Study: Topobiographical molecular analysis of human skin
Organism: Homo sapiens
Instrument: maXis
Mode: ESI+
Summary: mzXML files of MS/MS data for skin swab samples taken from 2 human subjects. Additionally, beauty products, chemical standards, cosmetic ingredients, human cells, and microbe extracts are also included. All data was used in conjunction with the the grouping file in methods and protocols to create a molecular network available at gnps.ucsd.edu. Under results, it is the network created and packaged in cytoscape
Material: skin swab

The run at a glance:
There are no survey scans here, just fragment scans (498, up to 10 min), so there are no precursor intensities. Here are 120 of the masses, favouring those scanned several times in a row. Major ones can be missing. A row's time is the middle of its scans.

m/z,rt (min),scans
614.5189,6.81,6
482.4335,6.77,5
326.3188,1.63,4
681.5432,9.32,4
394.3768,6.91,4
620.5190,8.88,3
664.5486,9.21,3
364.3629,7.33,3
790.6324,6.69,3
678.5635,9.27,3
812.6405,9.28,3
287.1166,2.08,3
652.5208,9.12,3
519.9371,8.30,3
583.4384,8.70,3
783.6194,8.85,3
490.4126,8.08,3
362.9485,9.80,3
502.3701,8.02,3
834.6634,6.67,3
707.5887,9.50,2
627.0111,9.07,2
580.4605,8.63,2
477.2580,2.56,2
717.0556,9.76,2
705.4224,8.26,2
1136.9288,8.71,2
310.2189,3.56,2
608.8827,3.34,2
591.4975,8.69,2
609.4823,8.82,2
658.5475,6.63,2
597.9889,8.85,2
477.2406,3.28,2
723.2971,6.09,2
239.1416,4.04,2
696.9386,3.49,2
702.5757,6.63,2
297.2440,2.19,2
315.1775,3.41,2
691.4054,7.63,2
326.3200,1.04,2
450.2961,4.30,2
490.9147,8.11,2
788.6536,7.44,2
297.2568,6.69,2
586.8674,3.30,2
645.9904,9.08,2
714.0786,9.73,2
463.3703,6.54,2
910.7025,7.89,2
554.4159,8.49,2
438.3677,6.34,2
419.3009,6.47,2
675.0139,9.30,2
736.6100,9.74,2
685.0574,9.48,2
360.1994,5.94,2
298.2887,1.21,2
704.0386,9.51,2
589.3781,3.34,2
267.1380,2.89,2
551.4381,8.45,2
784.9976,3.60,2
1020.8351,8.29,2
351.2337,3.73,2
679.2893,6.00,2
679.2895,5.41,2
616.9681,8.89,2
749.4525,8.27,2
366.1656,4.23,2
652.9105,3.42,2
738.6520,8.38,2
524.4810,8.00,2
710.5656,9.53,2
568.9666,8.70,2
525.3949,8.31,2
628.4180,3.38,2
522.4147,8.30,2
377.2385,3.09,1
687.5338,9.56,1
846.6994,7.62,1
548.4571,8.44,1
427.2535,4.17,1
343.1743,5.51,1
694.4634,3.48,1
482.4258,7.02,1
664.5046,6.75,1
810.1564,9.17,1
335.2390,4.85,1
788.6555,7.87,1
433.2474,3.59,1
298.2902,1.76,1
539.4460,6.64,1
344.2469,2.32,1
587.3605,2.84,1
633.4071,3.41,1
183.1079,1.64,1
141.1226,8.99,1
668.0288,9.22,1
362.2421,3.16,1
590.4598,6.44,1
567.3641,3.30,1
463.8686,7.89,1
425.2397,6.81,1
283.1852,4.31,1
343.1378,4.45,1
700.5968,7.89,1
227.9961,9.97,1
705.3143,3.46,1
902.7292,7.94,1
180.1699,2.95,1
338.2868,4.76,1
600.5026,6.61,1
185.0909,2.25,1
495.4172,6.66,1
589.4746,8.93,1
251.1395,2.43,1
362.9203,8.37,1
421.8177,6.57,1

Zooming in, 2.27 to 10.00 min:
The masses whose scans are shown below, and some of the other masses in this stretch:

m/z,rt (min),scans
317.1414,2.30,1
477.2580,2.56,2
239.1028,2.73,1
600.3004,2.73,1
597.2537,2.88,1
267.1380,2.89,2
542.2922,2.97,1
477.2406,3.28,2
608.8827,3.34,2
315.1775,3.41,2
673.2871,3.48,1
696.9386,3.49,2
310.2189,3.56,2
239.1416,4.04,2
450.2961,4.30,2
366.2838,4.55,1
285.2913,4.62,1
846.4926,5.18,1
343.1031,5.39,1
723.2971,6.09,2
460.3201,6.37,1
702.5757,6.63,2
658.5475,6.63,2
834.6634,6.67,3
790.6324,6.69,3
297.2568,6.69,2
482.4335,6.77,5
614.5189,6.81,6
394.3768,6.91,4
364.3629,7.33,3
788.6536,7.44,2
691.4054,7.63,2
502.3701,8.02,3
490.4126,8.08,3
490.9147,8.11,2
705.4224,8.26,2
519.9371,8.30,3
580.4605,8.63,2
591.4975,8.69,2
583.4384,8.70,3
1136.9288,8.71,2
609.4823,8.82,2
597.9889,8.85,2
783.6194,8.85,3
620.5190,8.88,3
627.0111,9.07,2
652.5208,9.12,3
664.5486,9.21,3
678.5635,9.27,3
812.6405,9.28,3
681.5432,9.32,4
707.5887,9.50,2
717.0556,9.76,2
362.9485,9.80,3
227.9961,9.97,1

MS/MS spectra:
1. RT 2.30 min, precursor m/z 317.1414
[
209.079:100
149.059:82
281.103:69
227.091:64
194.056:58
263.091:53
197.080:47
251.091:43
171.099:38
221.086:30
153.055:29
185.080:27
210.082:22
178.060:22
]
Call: Probably not a sample metabolite as such: calcium adduct ion, CaC15H26O3Na+. (p = 0.56)

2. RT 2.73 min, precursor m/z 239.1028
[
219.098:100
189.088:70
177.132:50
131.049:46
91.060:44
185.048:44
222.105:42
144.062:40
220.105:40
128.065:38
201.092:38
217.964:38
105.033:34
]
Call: Best ion formula, uncertain: C11H15N2O4+. A better scan would help confirm this.

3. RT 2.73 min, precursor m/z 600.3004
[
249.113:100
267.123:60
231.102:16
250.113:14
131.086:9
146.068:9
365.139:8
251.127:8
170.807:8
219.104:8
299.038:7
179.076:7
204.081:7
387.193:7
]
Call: Best ion formula, uncertain: C29H46NO12+. A better scan would help confirm this. (p = 0.79).
Assigned peaks: 131.086 C10H11+ | 204.081 C15H10N+ | 231.102 C14H15O3+ | 249.113 C14H17O4+ | 251.127 C14H19O4+ | 267.123 C14H19O5+ | 299.038 C12H11O9+ | 365.139 C15H25O10+

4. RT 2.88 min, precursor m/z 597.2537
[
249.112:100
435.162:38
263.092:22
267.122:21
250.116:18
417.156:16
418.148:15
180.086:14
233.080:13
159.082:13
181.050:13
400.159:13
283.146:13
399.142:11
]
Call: Best ion formula, uncertain: C29H41O13+. (p = 0.59).
Chance of each structure for C29H40O13 [M+H]+: COc1cc(C2c3c(cc(OC)c(OC4OC(CO)C(O)C(O)C4O)c3OC)CC(CO)C2CO)cc(OC)c1OC (9%) | COc1cc(C2c3cc(OC)c(OC4OC(CO)C(O)C(O)C4O)c(OC)c3CC(CO)C2CO)cc(OC)c1OC (in silico) (5%) | COc1cc(C2c3c(cc(OC)c(O)c3OC)CC(CO)C2COC2OC(CCO)C(O)C(O)C2O)cc(OC)c1O (4%) | none of these (82%)
Assigned peaks: 181.050 C9H9O4+ | 233.080 C13H13O4+ | 249.112 C14H17O4+ | 263.092 C14H15O5+ | 267.122 C14H19O5+ | 283.146 C22H19+ | 435.162 C22H27O9+

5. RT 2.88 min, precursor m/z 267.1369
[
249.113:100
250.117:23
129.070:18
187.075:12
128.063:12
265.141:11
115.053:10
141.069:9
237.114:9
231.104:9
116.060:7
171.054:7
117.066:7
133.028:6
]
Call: Reads as metal adduct ion. (p = 0.64)

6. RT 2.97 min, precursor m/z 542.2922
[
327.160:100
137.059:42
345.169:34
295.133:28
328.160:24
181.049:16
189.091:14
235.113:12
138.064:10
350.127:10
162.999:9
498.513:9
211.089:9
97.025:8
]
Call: Best ion formula, uncertain: C27H44NO10+. This spectrum alone may not be enough to confirm it. (p = 0.57).
Assigned peaks: 137.059 C8H9O2+ | 181.049 C9H9O4+ | 189.091 C12H13O2+ | 327.160 C13H27O9+ | 328.160 C12H26NO9+

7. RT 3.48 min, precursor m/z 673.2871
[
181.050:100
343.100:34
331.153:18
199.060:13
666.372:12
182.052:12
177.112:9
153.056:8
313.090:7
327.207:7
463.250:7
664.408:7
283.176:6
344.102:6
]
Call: Best ion formula, uncertain: C35H45O13+. (p = 0.57).
Chance of each structure for C35H44O13 [M+H]+: COc1cc(C(=O)OC2C(OCC3(C)CCCC4(C)C5=C(CCC34)C(=O)C3=C(C)C(=O)OC3C5)OC(CO)C(O)C2O)cc(OC)c1O (19%) | none of these (81%)
Assigned peaks: 153.056 C8H9O3+ | 177.112 C8H17O4+ | 181.050 C9H9O4+ | 199.060 C9H11O5+ | 283.176 C12H27O7+ | 313.090 C14H17O8+ | 327.207 C25H27+ | 331.153 C19H23O5+ | 343.100 C15H19O9+

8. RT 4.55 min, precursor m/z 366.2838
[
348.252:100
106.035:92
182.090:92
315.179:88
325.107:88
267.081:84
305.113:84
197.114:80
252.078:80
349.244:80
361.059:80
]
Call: Best ion formula, uncertain: C18H40NO6+. A better scan would help confirm this.

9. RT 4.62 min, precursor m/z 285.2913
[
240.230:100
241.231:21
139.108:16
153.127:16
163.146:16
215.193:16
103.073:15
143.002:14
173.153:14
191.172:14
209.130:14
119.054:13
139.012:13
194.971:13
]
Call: Best ion formula, uncertain: C17H37N2O+. A better scan would help confirm this. Much of the strong signal is not assigned to this ion.

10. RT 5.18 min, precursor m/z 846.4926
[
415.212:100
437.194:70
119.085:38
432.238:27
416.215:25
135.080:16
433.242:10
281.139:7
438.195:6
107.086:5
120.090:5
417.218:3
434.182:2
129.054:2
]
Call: [2M+NH4]+ of C27H30N2O2; a weak lead is Asimadoline, CN(C(=O)C(c1ccccc1)c1ccccc1)C(CN1CCC(O)C1)c1ccccc1 or something close to it. Another ion of the same compound would help confirm this. (p = 0.53).
Assigned peaks: 107.086 C8H11+ | 119.085 C9H11+ | 135.080 C9H11O+ | 281.139 C16H17N4O+

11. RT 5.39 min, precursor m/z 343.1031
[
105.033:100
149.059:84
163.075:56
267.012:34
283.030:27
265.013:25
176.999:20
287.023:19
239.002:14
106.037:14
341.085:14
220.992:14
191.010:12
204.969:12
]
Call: Probably not a sample metabolite as such: calcium adduct ion, CaC18H23O2S+. (p = 0.55)

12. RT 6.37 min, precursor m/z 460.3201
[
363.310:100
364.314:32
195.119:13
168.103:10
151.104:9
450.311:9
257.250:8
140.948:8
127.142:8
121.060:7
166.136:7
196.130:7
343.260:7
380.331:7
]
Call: Best ion formula, uncertain: C22H47NNaO7+. Another ion of the same compound would help confirm this. (p = 0.82).
Assigned peaks: 168.103 C9H14NO2+ | 363.310 C20H43O5+ (loss of C2H4NNaO2)

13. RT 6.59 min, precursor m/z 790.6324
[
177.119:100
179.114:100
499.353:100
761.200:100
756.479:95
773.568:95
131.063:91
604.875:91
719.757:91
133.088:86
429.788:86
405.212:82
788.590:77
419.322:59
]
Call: Best ion formula, uncertain: C44H89NO8P+.

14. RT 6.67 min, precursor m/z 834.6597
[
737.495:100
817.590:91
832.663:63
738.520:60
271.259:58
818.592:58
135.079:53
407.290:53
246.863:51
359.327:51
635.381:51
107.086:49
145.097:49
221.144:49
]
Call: Best ion formula, uncertain: C53H88NO6+.

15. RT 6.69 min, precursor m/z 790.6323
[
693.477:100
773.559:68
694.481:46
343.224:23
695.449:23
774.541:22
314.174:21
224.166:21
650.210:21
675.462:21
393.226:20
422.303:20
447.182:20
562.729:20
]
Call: Best ion formula, uncertain: C44H89NO8P+.

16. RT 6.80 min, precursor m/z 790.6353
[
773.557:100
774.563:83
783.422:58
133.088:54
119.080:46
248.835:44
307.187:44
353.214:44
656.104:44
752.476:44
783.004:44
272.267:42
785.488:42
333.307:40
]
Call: Best ion formula, uncertain: C44H89NO8P+. A better scan would help confirm this.

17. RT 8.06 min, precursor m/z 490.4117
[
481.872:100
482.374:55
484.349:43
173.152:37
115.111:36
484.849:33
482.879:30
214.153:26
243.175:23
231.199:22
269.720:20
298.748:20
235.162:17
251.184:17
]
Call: Best ion formula, uncertain: C27H56NO6+. A better scan would help confirm this. Much of the strong signal is not assigned to this ion.

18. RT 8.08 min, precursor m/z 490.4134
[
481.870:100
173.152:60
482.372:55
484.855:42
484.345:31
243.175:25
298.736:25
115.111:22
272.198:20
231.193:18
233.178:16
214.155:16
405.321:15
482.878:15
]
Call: Best ion formula, uncertain: C27H56NO6+. A better scan would help confirm this.

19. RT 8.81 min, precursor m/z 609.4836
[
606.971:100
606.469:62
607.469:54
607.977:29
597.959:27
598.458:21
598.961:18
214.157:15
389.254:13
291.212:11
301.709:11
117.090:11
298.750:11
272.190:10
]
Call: Best ion formula, uncertain: C35H65N2O6+. Another ion of the same compound would help confirm this.

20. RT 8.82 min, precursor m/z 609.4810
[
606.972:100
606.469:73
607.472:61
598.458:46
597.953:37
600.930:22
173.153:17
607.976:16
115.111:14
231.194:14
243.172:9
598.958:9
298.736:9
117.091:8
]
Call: Best ion formula, uncertain: C35H65N2O6+. Another ion of the same compound would help confirm this.

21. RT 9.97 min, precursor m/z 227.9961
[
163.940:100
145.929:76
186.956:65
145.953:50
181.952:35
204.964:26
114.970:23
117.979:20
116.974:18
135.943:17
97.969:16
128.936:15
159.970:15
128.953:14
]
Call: Reads as inorganic or metal-containing ion. (p = 0.80)

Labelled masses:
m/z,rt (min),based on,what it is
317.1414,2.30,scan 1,probably a calcium adduct ion
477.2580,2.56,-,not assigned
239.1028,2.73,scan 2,tentatively C11H15N2O4+
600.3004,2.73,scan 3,tentatively C29H46NO12+
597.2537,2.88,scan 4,tentatively C29H41O13+
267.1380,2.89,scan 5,probably a metal adduct ion
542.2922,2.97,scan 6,tentatively C27H44NO10+
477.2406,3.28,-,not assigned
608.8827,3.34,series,"probably a PEG-type polymer or detergent, in a series with steps of C2H4O"
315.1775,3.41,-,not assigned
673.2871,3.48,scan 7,tentatively C35H45O13+
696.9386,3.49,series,"probably a PEG-type polymer or detergent, in a series with steps of C2H4O"
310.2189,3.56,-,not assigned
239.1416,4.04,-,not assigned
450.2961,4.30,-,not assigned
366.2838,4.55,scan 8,tentatively C18H40NO6+
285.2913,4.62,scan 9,tentatively C17H37N2O+ (the spectrum may be mixed)
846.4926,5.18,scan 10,"tentatively Asimadoline or an isomer, C27H30N2O2 [2M+NH4]+"
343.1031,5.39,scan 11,probably a calcium adduct ion
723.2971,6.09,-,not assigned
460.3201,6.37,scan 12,tentatively C22H47NNaO7+
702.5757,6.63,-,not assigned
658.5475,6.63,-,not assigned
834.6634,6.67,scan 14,tentatively C53H88NO6+
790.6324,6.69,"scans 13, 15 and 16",tentatively C44H89NO8P+
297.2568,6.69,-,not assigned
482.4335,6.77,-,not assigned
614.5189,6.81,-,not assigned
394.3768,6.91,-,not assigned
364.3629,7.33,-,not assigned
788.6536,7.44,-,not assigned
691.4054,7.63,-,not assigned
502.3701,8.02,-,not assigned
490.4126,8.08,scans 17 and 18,tentatively C27H56NO6+ (the spectrum may be mixed)
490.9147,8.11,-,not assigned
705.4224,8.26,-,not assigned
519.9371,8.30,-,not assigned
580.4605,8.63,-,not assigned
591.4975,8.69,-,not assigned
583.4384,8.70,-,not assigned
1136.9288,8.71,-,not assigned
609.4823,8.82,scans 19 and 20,tentatively C35H65N2O6+
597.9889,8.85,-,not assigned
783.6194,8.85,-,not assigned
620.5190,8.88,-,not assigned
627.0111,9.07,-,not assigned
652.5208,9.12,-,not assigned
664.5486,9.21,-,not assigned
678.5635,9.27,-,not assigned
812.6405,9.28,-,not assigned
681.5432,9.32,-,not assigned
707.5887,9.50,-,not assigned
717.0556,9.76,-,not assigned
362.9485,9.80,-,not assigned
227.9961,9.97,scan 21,probably an inorganic or metal-containing ion